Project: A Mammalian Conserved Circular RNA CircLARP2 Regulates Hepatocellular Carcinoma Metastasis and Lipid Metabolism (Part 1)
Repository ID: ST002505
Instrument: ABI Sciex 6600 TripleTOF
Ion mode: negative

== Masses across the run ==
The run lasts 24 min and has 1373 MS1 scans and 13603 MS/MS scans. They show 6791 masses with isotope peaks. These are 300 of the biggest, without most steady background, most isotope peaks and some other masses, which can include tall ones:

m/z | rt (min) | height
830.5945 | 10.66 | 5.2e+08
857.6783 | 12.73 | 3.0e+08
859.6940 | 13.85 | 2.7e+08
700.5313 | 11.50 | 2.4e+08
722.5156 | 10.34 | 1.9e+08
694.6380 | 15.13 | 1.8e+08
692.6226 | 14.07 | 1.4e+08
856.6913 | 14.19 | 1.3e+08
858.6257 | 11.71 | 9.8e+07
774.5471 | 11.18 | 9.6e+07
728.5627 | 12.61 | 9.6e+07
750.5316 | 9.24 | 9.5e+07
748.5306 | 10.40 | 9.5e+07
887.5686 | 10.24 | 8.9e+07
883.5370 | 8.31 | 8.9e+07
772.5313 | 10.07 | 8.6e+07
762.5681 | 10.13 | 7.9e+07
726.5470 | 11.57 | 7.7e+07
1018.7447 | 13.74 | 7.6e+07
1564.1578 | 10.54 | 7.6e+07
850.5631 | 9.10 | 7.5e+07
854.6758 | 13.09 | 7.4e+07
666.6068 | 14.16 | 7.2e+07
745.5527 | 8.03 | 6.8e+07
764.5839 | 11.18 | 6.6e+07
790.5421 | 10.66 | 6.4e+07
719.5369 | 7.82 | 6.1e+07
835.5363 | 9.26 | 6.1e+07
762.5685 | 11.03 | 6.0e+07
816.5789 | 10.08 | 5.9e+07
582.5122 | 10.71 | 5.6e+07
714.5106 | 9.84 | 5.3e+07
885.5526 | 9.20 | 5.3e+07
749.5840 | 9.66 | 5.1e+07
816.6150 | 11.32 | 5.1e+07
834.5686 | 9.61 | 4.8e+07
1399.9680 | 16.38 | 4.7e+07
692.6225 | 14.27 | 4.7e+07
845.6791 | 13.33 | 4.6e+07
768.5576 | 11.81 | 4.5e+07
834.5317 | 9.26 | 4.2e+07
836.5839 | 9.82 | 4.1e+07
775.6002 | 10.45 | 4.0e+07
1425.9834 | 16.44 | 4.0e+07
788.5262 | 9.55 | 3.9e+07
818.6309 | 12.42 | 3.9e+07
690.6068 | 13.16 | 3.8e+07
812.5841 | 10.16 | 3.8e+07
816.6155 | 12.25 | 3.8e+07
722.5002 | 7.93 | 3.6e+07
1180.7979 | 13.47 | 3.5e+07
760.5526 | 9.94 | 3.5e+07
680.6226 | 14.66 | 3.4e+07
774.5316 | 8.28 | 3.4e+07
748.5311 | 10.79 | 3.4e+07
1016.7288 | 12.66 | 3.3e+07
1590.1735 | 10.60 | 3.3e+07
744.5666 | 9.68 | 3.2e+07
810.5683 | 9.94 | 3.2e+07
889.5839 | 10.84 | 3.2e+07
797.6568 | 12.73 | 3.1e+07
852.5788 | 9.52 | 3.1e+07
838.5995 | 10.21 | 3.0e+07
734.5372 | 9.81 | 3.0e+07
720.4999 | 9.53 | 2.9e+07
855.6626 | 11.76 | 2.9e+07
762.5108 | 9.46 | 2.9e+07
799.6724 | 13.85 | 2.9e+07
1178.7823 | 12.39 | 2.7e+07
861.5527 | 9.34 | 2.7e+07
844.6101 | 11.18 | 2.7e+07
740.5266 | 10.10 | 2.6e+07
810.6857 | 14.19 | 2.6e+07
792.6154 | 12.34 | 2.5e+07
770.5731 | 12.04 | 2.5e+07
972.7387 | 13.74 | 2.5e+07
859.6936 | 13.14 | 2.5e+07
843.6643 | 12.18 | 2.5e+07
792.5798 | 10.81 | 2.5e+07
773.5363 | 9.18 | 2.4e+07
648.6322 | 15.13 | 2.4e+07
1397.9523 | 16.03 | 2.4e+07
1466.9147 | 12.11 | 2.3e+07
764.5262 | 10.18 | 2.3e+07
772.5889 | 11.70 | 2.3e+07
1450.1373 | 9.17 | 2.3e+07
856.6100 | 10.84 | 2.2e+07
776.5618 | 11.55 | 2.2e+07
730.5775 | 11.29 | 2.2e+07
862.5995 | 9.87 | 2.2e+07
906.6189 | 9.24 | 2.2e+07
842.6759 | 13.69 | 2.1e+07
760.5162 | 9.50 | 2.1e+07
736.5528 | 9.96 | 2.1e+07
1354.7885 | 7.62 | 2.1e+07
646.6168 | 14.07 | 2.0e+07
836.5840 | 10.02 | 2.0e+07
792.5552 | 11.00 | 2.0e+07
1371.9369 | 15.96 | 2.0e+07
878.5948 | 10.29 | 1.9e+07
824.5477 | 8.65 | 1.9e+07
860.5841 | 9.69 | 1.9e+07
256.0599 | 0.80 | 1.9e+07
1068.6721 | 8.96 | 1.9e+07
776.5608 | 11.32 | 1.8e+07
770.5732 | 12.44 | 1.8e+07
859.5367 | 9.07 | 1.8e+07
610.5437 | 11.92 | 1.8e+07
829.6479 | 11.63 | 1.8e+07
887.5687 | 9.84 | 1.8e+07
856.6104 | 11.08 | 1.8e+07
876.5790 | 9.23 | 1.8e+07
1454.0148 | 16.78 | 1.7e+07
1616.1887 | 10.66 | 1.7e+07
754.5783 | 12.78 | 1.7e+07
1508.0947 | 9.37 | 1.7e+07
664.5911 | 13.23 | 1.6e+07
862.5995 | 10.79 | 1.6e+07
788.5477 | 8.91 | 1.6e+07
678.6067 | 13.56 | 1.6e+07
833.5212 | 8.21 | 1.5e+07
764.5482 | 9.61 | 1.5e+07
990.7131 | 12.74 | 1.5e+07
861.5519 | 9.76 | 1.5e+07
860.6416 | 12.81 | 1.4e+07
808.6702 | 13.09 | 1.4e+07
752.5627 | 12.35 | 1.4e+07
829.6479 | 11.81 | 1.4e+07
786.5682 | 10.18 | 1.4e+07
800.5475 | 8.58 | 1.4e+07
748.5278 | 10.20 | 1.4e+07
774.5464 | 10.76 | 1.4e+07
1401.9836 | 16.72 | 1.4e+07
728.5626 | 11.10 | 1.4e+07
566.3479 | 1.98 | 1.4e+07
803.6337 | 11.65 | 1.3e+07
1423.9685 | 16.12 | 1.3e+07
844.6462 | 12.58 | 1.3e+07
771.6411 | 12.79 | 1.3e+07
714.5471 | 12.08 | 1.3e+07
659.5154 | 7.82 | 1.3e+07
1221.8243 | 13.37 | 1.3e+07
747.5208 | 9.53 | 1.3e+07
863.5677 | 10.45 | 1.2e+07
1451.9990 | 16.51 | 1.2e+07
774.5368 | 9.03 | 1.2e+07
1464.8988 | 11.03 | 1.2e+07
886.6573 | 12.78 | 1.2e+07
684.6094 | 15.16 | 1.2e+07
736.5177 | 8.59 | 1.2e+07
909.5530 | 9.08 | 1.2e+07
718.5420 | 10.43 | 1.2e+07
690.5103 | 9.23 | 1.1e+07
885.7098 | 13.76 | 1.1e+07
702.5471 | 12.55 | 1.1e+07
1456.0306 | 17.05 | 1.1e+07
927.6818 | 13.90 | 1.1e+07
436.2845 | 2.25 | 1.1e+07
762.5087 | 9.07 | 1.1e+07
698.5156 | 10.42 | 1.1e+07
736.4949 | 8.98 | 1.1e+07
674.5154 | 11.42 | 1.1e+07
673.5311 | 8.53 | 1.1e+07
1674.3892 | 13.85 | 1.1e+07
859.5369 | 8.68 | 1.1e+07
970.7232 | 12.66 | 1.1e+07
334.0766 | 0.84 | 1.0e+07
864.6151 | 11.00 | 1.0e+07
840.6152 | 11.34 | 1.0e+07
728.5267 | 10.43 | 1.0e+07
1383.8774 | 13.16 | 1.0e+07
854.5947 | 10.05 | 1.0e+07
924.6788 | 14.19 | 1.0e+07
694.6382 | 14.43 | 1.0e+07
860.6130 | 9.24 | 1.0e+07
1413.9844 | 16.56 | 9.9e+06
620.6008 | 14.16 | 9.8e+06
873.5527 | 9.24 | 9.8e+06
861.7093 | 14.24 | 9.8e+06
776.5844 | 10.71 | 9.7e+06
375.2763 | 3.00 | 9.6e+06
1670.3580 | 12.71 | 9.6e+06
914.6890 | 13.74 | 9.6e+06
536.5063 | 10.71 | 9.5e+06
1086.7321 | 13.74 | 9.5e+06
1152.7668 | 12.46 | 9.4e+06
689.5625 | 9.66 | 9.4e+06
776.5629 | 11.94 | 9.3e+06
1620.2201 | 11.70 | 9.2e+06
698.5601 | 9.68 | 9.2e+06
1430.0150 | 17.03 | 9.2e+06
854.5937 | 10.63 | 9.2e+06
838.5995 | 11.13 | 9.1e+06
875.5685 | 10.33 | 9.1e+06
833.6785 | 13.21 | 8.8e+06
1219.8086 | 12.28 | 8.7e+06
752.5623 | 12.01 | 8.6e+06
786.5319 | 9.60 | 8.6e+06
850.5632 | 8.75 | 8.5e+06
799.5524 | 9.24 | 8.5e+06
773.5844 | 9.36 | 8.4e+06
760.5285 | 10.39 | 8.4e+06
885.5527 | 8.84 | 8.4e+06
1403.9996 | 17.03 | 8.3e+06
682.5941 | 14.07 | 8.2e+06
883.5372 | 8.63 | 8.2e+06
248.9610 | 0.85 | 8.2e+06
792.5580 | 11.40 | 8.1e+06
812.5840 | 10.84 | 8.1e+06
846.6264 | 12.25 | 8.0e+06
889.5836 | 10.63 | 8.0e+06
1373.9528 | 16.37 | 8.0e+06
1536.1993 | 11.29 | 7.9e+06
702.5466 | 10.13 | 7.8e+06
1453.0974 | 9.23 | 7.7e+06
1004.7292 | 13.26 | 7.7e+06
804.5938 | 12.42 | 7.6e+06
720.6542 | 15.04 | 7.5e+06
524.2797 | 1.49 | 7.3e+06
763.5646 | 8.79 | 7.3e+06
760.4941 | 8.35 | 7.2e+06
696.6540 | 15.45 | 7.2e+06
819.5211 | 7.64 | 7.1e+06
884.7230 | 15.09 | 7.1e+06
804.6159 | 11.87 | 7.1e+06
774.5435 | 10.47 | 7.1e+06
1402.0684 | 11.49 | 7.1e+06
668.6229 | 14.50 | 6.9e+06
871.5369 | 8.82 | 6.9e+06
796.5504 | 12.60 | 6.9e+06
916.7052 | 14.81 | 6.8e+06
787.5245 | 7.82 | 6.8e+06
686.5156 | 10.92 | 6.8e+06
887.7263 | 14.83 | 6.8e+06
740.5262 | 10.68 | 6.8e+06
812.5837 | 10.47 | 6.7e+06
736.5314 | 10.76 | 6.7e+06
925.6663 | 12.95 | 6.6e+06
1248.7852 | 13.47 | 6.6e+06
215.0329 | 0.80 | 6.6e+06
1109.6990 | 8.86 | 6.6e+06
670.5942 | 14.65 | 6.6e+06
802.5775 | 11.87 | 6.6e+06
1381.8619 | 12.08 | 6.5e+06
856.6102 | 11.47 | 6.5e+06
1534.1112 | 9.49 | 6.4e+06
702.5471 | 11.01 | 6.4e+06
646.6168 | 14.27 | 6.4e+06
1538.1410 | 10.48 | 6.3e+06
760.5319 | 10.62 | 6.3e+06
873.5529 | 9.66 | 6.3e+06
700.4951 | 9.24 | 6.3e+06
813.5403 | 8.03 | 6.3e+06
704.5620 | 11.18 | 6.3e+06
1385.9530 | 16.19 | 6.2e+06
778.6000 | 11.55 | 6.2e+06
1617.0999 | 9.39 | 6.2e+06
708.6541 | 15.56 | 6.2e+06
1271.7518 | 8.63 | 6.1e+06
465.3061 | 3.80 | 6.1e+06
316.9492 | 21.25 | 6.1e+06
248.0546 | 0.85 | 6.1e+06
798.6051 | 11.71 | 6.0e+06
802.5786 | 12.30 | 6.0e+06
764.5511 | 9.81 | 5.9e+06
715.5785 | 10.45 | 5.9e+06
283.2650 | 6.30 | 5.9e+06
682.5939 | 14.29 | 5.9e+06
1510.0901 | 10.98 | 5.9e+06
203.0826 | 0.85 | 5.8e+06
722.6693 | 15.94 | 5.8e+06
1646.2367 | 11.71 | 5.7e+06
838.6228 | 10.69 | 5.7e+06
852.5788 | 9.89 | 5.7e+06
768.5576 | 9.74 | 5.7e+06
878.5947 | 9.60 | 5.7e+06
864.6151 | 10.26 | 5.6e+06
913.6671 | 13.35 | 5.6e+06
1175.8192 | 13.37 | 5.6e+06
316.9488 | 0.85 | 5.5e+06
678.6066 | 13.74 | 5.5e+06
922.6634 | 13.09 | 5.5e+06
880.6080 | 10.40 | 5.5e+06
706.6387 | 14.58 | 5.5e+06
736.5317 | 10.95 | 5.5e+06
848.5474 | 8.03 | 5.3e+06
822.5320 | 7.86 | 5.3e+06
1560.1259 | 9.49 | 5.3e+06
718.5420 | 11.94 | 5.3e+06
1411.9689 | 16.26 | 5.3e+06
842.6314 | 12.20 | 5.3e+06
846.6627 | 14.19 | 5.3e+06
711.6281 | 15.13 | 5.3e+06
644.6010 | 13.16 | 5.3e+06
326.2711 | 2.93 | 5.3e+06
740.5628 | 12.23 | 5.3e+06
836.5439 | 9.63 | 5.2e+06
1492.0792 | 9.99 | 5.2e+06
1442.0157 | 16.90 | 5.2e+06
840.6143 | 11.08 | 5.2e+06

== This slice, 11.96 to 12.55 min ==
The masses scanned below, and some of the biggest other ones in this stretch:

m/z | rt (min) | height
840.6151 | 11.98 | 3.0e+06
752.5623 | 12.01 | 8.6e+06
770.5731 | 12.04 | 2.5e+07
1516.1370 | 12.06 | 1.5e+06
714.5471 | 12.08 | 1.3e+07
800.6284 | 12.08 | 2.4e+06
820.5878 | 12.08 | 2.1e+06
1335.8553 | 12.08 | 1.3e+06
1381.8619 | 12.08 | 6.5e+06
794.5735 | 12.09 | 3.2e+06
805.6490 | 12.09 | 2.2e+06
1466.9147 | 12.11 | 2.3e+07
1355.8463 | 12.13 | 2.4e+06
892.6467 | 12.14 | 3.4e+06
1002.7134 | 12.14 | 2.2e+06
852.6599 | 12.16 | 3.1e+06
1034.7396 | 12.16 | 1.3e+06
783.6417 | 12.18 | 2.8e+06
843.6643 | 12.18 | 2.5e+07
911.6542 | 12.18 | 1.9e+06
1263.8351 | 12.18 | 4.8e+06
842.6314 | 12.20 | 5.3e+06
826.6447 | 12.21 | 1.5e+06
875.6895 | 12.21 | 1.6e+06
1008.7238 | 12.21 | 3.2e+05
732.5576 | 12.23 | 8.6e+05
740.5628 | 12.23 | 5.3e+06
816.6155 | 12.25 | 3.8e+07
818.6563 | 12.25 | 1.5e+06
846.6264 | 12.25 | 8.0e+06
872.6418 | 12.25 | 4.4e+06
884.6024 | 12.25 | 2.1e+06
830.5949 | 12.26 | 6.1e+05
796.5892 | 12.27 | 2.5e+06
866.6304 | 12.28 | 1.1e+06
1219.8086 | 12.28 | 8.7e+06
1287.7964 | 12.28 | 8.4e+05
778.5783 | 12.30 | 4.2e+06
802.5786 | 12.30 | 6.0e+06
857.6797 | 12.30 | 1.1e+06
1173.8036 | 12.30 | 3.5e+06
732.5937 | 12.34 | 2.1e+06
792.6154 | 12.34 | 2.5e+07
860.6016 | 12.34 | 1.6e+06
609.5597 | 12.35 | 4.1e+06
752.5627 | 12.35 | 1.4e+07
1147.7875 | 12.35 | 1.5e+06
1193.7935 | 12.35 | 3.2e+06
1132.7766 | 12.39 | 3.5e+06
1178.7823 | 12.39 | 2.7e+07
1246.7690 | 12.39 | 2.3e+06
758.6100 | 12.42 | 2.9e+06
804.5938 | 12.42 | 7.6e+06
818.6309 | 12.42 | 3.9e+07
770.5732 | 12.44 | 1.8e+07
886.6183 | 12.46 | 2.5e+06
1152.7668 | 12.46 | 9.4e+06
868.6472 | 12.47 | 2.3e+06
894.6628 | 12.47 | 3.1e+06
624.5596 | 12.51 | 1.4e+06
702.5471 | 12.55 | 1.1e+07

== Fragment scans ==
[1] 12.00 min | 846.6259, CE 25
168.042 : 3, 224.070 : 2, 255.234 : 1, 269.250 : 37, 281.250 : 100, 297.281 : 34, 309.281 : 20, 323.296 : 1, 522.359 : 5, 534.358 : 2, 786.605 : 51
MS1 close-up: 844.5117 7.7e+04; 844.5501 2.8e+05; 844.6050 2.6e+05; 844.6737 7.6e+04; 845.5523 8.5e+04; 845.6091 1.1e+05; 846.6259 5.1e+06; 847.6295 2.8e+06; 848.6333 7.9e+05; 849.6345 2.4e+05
[M+HCOO]- of PC 37:1, C45H88NO8P (rule-based lipid annotation).
Peak formulas, by exact mass:
269.250 C17H33O2-
281.250 C18H33O2-
297.281 C19H37O2-
309.281 C20H37O2-
522.359 C26H53NO7P-
786.605 C44H85NO8P- loss of C2H4O2

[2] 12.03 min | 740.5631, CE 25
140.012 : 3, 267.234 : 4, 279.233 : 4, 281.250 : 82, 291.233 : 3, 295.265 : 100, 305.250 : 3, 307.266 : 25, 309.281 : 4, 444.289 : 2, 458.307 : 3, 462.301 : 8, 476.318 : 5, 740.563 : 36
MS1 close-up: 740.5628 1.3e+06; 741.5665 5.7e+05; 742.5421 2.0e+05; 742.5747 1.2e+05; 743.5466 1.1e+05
Ion C42H79NO7P-, likely [M-H]- of C42H80NO7P; structure open. Estimated probability 0.99. Likely class: Glycerophospholipids.
Peak formulas, by exact mass:
267.234 C17H31O2-
279.233 C18H31O2-
281.250 C18H33O2-
295.265 C19H35O2-
307.266 C20H35O2-
309.281 C20H37O2-
462.301 C23H45NO6P-
740.563 C42H79NO7P- precursor

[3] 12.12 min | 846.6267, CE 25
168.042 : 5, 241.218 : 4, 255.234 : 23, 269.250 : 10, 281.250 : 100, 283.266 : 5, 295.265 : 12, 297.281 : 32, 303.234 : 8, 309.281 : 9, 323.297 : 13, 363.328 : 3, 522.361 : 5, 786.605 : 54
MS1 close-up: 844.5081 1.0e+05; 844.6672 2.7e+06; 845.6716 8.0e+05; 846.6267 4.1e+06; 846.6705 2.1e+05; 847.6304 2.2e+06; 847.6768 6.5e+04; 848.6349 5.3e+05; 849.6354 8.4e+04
phosphatidylcholine; PC 37:1; C45H88NO8P; [M+HCOO]-.
Peak formulas, by exact mass:
241.218 C15H29O2-
255.234 C16H31O2-
269.250 C17H33O2-
281.250 C18H33O2-
283.266 C18H35O2-
295.265 C19H35O2-
297.281 C19H37O2-
303.234 C20H31O2-
309.281 C20H37O2-
323.297 C21H39O2-
786.605 C44H85NO8P- loss of C2H4O2

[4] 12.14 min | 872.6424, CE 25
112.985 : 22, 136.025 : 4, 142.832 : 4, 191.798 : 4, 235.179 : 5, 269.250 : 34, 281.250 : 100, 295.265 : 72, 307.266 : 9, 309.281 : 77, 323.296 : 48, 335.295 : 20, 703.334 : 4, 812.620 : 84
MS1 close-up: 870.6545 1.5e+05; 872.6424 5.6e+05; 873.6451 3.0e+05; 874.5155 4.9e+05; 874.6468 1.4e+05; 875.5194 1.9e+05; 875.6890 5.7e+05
[M+HCOO]- of PC 39:2, C47H90NO8P (rule-based lipid annotation). Sum composition; the individual chains are not resolved.
Peak formulas, by exact mass:
136.025 C3H6NO5-
269.250 C17H33O2-
281.250 C18H33O2-
295.265 C19H35O2-
307.266 C20H35O2-
309.281 C20H37O2-
323.296 C21H39O2-
812.620 C46H87NO8P- loss of C2H4O2

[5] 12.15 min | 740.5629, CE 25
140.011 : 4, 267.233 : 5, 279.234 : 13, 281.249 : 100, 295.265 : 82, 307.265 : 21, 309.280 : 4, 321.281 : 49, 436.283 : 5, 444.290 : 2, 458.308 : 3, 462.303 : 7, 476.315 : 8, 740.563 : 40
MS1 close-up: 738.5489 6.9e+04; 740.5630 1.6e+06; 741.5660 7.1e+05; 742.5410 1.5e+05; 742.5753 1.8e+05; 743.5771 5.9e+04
Ion C42H79NO7P-, likely [M-H]- of C42H80NO7P; structure open. Estimated probability 0.96. Likely class: Glycerophospholipids.
Peak formulas, by exact mass:
279.234 C18H31O2-
281.249 C18H33O2-
295.265 C19H35O2-
307.265 C20H35O2-
321.281 C21H37O2-
436.283 C21H43NO6P-
476.315 C24H47NO6P-
740.563 C42H79NO7P- precursor

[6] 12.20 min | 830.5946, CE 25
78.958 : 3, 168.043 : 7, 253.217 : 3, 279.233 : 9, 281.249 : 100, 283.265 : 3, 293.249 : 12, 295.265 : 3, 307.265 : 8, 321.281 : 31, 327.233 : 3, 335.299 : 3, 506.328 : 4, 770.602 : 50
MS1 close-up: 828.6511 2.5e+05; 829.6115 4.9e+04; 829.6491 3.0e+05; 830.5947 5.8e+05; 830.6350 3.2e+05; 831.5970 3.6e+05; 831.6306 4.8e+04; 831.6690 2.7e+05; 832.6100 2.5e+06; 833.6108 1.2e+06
Composition C45H85NO10P-; not identified further. Estimated probability 0.99. Likely class: Glycerophospholipids.
Peak formulas, by exact mass:
168.043 C4H11NO4P-
279.233 C18H31O2-
281.249 C18H33O2-
293.249 C19H33O2-
307.265 C20H35O2-
321.281 C21H37O2-

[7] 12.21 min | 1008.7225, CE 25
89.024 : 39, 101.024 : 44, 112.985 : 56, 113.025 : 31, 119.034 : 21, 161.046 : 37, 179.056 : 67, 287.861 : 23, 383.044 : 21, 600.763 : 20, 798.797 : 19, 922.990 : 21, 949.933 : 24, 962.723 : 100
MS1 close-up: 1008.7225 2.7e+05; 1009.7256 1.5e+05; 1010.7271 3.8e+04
No formula scored well. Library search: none.

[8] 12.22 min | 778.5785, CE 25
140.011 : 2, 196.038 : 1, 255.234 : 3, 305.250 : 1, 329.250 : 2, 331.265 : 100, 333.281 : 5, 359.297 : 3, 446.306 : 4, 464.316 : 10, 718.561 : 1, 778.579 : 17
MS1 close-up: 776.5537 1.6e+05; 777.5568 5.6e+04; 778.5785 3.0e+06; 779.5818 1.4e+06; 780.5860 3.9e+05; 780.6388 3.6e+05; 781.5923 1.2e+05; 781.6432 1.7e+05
[M-H]- of PE O-40:5, C45H82NO7P. Estimated probability 0.97.
Peak formulas, by exact mass:
331.265 C22H35O2-
333.281 C22H37O2-
464.316 C23H47NO6P-
778.579 C45H81NO7P- precursor

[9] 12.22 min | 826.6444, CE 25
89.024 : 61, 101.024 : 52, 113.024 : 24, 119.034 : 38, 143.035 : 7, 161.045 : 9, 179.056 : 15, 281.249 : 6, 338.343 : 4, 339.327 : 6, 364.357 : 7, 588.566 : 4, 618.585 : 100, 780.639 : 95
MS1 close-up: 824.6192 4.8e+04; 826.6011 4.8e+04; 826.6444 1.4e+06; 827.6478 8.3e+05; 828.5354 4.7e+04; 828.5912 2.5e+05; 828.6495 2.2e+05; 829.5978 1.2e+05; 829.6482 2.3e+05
Composition C47H88NO10-; not identified further. Estimated probability 0.97.
Peak formulas, by exact mass:
143.035 C6H7O4-
161.045 C6H9O5-
179.056 C6H11O6-
281.249 C18H33O2-
339.327 C22H43O2-
618.585 C40H76NO3-
780.639 C46H86NO8- loss of CH2O2

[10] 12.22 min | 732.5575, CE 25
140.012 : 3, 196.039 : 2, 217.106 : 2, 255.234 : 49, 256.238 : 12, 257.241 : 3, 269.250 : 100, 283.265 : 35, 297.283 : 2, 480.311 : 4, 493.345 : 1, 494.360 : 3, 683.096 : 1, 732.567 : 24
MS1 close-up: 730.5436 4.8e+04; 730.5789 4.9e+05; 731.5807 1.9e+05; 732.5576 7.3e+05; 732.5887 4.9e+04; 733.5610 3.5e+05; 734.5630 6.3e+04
[M-H]- of PE 17:0_18:0, C40H80NO8P (rule-based lipid annotation). The spectrum gives chain length, not branching or attachment site.
Peak formulas, by exact mass:
255.234 C16H31O2-
269.250 C17H33O2-
283.265 C18H35O2-

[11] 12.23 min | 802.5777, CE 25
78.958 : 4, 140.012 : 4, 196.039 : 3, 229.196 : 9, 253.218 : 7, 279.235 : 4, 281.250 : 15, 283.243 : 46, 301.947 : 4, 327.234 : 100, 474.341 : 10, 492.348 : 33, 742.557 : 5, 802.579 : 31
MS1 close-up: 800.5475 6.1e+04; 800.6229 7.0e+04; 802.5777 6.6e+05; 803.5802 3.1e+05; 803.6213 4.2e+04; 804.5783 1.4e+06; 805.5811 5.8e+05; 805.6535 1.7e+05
Ion C47H81NO7P-, likely [M-H]- of C47H82NO7P; structure open. Estimated probability 0.98. Likely class: Glycerophospholipids.
Peak formulas, by exact mass:
140.012 C2H7NO4P-
229.196 C17H25-
253.218 C16H29O2-
281.250 C18H33O2-
283.243 C21H31-
327.234 C22H31O2-
492.348 C25H51NO6P-
742.557 C45H77NO5P- loss of C2H4O2
802.579 C47H81NO7P- precursor

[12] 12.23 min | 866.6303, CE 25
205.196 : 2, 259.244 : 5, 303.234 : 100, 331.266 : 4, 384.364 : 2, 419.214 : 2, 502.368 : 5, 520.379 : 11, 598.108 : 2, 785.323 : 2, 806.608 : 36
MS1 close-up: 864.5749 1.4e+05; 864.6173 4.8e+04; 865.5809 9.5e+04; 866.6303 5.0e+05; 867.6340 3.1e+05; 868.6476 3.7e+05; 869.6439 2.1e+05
Composition C49H89NO9P-; not identified further. Estimated probability 0.98. Likely class: Glycerophospholipids.
Peak formulas, by exact mass:
259.244 C19H31-
303.234 C20H31O2-
331.266 C22H35O2-
502.368 C27H53NO5P-
520.379 C27H55NO6P-
806.608 C47H85NO7P- loss of C2H4O2

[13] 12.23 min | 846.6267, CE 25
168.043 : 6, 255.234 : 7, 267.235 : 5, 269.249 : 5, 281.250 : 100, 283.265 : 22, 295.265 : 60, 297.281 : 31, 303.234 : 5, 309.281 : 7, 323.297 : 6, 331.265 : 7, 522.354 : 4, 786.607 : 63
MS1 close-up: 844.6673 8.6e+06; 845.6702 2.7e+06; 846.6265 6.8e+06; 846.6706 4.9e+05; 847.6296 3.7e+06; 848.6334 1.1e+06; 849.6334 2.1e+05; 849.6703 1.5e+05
Level 3: PC 37:1 | C45H88NO8P | [M+HCOO]-.
Peak formulas, by exact mass:
168.043 C4H11NO4P-
255.234 C16H31O2-
269.249 C17H33O2-
281.250 C18H33O2-
283.265 C18H35O2-
295.265 C19H35O2-
297.281 C19H37O2-
303.234 C20H31O2-
309.281 C20H37O2-
323.297 C21H39O2-
331.265 C22H35O2-

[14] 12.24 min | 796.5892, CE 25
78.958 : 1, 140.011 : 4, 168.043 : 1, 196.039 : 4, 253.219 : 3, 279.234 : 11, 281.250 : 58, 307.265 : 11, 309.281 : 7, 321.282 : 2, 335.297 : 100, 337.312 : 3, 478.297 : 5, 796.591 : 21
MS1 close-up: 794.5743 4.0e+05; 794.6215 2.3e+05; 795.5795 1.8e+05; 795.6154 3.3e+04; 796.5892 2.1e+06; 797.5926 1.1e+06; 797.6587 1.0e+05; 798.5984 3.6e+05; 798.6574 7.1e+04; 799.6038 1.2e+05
Level 3: PE 18:1_22:2 | C45H84NO8P | [M-H]-.
Peak formulas, by exact mass:
279.234 C18H31O2-
281.250 C18H33O2-
307.265 C20H35O2-
309.281 C20H37O2-
335.297 C22H39O2-
796.591 C45H83NO8P- precursor

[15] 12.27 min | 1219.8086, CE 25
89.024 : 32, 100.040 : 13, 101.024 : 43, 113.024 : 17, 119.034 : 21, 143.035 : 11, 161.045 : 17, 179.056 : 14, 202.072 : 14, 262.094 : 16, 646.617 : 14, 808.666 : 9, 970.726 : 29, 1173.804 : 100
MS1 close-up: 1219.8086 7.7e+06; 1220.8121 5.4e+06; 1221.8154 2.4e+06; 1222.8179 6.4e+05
Composition C63H115N2O20-; not identified further. Estimated probability 0.94. Likely class: Sphingolipids.
Peak formulas, by exact mass:
143.035 C6H7O4-
161.045 C6H9O5-
179.056 C6H11O6-
202.072 C8H12NO5-
262.094 C10H16NO7-
1173.804 C62H113N2O18- loss of CH2O2

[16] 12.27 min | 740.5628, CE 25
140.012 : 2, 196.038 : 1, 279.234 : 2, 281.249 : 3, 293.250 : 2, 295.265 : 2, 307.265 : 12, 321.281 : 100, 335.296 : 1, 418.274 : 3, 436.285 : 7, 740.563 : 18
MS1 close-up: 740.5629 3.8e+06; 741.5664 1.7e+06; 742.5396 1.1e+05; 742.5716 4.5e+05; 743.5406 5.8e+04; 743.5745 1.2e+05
Composition C42H79NO7P-; not identified further. Estimated probability 0.92. Likely class: Glycerophospholipids.
Peak formulas, by exact mass:
307.265 C20H35O2-
321.281 C21H37O2-
436.285 C21H43NO6P-
740.563 C42H79NO7P- precursor

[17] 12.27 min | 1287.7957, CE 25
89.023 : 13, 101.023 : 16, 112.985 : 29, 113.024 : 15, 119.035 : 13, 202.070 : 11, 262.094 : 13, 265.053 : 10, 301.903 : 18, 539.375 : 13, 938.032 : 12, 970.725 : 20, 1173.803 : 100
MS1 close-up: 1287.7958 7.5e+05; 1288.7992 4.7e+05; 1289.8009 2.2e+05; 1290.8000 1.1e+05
Comes out with scan 15, and together they fit one molecule, C62H114N2O18, as [M+HCOO]- there and [M+HCOO+HCOONa]- here. Without that clue: Composition C64H114F3N2O20-; not identified further. Another ion of the same compound would help confirm this. Estimated probability 0.90.
Peak formulas, by exact mass:
113.024 C5H5O3-
119.035 C4H7O4-

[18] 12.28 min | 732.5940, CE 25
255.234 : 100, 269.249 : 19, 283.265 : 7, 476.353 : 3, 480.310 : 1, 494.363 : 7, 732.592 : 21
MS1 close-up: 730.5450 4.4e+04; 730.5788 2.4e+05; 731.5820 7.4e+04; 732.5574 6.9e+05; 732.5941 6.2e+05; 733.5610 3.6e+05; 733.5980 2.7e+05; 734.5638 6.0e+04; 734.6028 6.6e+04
[M-H]- of PE O-36:0, C41H84NO7P. Estimated probability 0.93.
Peak formulas, by exact mass:
255.234 C16H31O2-
269.249 C17H33O2-
283.265 C18H35O2-
494.363 C25H53NO6P-
732.592 C41H83NO7P- precursor

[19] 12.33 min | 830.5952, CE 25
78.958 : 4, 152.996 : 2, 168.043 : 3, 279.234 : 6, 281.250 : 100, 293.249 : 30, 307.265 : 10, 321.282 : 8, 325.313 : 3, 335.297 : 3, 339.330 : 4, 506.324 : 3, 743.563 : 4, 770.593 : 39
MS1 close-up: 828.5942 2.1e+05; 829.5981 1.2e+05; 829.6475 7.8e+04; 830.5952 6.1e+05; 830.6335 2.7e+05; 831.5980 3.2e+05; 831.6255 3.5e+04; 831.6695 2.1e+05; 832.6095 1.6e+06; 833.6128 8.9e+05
Composition C45H85NO10P-; not identified further. Estimated probability 0.99. Likely class: Glycerophospholipids.
Peak formulas, by exact mass:
279.234 C18H31O2-
281.250 C18H33O2-
293.249 C19H33O2-
307.265 C20H35O2-
743.563 C42H80O8P- loss of C3H5NO2

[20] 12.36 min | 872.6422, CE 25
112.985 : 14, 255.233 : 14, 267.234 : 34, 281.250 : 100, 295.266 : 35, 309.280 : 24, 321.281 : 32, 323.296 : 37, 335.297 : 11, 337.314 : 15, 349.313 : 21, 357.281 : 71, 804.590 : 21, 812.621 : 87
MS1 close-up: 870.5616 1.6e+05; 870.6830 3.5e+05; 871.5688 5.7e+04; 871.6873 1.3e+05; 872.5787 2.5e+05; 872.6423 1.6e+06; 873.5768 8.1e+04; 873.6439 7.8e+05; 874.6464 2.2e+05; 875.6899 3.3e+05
PC 39:2, C47H90NO8P, [M+HCOO]-; phosphatidylcholine by its class-specific fragments.
Peak formulas, by exact mass:
255.233 C16H31O2-
267.234 C17H31O2-
281.250 C18H33O2-
295.266 C19H35O2-
309.280 C20H37O2-
321.281 C21H37O2-
323.296 C21H39O2-
335.297 C22H39O2-
349.313 C23H41O2-
357.281 C24H37O2-
812.621 C46H87NO8P- loss of C2H4O2

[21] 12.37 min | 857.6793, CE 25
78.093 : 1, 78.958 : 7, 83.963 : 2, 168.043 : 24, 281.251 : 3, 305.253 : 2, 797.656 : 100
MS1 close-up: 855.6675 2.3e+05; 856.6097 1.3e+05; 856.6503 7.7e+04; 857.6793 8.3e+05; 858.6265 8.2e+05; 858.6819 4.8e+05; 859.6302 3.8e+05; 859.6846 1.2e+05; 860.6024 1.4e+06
sphingomyelin; SM 42:2;O2; C47H93N2O6P; [M+HCOO]-. Sum composition; the individual chains are not resolved.
Peak formulas, by exact mass:
168.043 C4H11NO4P-
797.656 C46H90N2O6P- loss of C2H4O2

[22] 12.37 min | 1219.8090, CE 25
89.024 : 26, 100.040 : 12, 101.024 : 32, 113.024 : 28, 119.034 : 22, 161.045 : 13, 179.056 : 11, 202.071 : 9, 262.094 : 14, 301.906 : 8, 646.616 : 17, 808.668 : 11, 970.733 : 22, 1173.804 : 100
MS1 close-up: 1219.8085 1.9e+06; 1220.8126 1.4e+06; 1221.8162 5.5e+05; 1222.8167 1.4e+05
Composition C63H115N2O20-; not identified further. Estimated probability 0.94. Likely class: Sphingolipids.
Peak formulas, by exact mass:
100.040 C4H6NO2-
101.024 C4H5O3-
113.024 C5H5O3-
119.034 C4H7O4-
161.045 C6H9O5-
179.056 C6H11O6-
262.094 C10H16NO7-
808.668 C48H90NO8-
1173.804 C62H113N2O18- loss of CH2O2

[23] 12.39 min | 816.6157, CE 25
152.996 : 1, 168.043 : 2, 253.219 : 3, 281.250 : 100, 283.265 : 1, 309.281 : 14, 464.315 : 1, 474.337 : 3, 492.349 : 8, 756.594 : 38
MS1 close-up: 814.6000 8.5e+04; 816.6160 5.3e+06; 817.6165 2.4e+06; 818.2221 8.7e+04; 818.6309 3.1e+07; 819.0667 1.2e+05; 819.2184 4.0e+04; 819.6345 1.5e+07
Ion C45H87NO9P-, likely [M+HCOO]- of C44H86NO7P; structure open. Estimated probability 0.98. Likely class: Glycerophospholipids.
Peak formulas, by exact mass:
281.250 C18H33O2-
309.281 C20H37O2-
756.594 C43H83NO7P- loss of C2H4O2

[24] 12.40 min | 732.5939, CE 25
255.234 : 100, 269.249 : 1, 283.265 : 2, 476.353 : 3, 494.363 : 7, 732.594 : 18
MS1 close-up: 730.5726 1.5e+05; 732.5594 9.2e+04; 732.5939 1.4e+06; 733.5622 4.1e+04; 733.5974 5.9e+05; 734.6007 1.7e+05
Composition C41H83NO7P-; not identified further. Estimated probability 1.00. Likely class: Glycerophospholipids.
Peak formulas, by exact mass:
255.234 C16H31O2-
494.363 C25H53NO6P-
732.594 C41H83NO7P- precursor

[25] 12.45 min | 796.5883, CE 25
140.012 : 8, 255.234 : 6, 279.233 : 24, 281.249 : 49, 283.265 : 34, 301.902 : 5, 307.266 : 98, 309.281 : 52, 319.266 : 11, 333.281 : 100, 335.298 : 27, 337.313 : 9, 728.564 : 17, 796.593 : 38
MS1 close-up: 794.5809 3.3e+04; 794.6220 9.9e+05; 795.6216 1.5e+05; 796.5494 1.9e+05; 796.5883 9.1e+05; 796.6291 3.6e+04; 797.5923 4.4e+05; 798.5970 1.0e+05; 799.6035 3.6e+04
[M-H]- of PE 40:3, C45H84NO8P (rule-based lipid annotation).
Peak formulas, by exact mass:
140.012 C2H7NO4P-
255.234 C16H31O2-
279.233 C18H31O2-
281.249 C18H33O2-
283.265 C18H35O2-
307.266 C20H35O2-
309.281 C20H37O2-
319.266 C21H35O2-
333.281 C22H37O2-
337.313 C22H41O2-
728.564 C41H79NO7P- loss of C4H4O
796.593 C45H83NO8P- precursor

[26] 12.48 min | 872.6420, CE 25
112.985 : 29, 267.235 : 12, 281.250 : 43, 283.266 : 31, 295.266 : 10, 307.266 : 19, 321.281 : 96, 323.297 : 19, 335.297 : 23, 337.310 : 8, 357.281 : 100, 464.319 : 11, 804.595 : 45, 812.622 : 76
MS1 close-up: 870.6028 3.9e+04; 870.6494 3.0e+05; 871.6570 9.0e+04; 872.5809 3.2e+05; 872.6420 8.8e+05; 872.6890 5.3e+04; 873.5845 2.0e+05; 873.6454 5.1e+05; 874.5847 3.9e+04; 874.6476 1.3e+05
phosphatidylcholine; PC 39:2; C47H90NO8P; [M+HCOO]-.
Peak formulas, by exact mass:
267.235 C17H31O2-
281.250 C18H33O2-
283.266 C18H35O2-
295.266 C19H35O2-
321.281 C21H37O2-
323.297 C21H39O2-
335.297 C22H39O2-
357.281 C24H37O2-
464.319 C30H42NO3-
804.595 C47H83NO7P-
812.622 C46H87NO8P- loss of C2H4O2

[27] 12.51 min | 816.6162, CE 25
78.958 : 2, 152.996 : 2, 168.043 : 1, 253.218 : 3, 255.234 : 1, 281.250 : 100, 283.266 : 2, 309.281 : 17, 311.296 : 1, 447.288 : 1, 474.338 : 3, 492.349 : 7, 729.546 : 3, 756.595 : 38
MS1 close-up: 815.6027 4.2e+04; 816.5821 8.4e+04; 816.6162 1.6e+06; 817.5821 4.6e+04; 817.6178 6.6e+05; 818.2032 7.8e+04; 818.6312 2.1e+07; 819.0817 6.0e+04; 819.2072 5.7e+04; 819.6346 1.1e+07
Ion C45H87NO9P-, likely [M+HCOO]- of C44H86NO7P; structure open. Estimated probability 0.98. Likely class: Glycerophospholipids.
Peak formulas, by exact mass:
281.250 C18H33O2-
309.281 C20H37O2-
756.595 C43H83NO7P- loss of C2H4O2

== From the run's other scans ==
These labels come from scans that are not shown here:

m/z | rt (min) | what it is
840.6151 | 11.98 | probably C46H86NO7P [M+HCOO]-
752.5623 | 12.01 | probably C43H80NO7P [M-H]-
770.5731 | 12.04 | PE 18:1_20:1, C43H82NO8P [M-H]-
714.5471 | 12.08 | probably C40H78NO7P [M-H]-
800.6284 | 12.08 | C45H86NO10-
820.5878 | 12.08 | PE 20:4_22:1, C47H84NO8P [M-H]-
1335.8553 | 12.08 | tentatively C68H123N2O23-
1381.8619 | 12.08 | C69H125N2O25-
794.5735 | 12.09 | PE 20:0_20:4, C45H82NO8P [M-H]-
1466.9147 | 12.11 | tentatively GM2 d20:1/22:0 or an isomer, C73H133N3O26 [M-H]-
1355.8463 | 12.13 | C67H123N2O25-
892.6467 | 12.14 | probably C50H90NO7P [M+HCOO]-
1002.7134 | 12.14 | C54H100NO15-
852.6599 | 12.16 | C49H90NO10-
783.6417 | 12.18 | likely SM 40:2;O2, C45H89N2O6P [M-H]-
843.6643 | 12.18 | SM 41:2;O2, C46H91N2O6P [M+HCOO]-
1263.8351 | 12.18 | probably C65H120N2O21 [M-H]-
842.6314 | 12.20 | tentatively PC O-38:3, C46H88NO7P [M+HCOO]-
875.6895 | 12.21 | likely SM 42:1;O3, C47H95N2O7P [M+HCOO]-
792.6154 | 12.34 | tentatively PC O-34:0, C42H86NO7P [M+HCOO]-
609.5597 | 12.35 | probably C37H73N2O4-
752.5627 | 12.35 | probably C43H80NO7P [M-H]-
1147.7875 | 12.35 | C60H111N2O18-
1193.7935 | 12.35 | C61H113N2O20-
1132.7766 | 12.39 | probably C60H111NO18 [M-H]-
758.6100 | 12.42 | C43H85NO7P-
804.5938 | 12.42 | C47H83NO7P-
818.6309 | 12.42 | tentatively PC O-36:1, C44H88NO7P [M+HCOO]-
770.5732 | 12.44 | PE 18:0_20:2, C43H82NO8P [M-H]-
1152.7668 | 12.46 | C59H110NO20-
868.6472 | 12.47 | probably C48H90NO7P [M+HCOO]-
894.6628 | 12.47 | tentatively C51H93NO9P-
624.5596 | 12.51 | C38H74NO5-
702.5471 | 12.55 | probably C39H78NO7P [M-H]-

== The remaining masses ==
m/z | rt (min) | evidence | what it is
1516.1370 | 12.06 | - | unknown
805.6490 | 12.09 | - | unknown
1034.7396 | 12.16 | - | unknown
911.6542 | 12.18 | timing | probably [M+HCOO+HCOONa]- of the molecule that gives 843.6643 (SM 41:2;O2)
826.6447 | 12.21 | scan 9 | C47H88NO10-
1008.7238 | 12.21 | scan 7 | unknown
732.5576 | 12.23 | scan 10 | PE 17:0_18:0, C40H80NO8P [M-H]-
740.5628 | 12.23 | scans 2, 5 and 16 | probably C42H80NO7P [M-H]-
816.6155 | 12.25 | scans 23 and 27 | probably C44H86NO7P [M+HCOO]-
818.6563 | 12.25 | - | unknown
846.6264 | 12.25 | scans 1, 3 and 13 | PC 37:1, C45H88NO8P [M+HCOO]-
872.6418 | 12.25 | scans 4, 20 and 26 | PC 39:2, C47H90NO8P [M+HCOO]-
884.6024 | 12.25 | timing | probably [M+HCOO+HCOONa]- of the molecule that gives 816.6155 (C44H86NO7P)
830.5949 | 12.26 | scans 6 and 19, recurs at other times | C45H85NO10P- (perhaps background, or a peak's tail)
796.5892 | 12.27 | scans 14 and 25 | PE 18:1_22:2, C45H84NO8P [M-H]-
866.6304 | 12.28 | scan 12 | C49H89NO9P-
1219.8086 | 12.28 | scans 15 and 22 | C63H115N2O20-, which with 1173.8036 fits [M+HCOO]- of C62H114N2O18
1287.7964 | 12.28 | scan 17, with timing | probably C64H114F3N2O20-, though it may just be [M+HCOO+HCOONa]- of the molecule that gives 1219.8086 (C62H114N2O18)
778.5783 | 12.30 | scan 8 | PE O-40:5, C45H82NO7P [M-H]-
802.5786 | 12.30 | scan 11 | probably C47H82NO7P [M-H]-
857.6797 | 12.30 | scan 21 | SM 42:2;O2, C47H93N2O6P [M+HCOO]-
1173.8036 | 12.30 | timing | probably [M-H]- of the molecule that gives 1219.8086 (C62H114N2O18)
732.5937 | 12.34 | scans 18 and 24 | PE O-36:0, C41H84NO7P [M-H]-
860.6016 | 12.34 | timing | probably [M+HCOO+HCOONa]- of the molecule that gives 792.6154 (tentatively PC O-34:0)
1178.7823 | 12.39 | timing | probably [M+HCOO]- of the molecule that gives 1132.7766 (C60H111NO18)
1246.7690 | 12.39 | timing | probably [M+CF3COO]- of the molecule that gives 1132.7766 (C60H111NO18)
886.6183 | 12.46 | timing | probably [M+HCOO+HCOONa]- of the molecule that gives 818.6309 (tentatively PC O-36:1)

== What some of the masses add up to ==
- At 12.18 min, 2 masses probably come from one molecule, SM 41:2;O2 (C46H91N2O6P): 843.6643 [M+HCOO]- and 911.6542 [M+HCOO+HCOONa]-.
- At 12.25 min, 2 masses probably come from one molecule, C44H86NO7P: 816.6155 [M+HCOO]- and 884.6024 [M+HCOO+HCOONa]-.
- At 12.28 min, 2 masses probably come from one molecule, C62H114N2O18: 1219.8086 [M+HCOO]- and 1173.8036 [M-H]-.
- At 12.34 min, 2 masses probably come from one molecule, tentatively PC O-34:0 (C42H86NO7P): 792.6154 [M+HCOO]- and 860.6016 [M+HCOO+HCOONa]-.
- At 12.39 min, 3 masses probably come from one molecule, C60H111NO18: 1132.7766 [M-H]-, 1178.7823 [M+HCOO]- and 1246.7690 [M+CF3COO]-.
- At 12.42 min, 2 masses probably come from one molecule, tentatively PC O-36:1 (C44H88NO7P): 818.6309 [M+HCOO]- and 886.6183 [M+HCOO+HCOONa]-.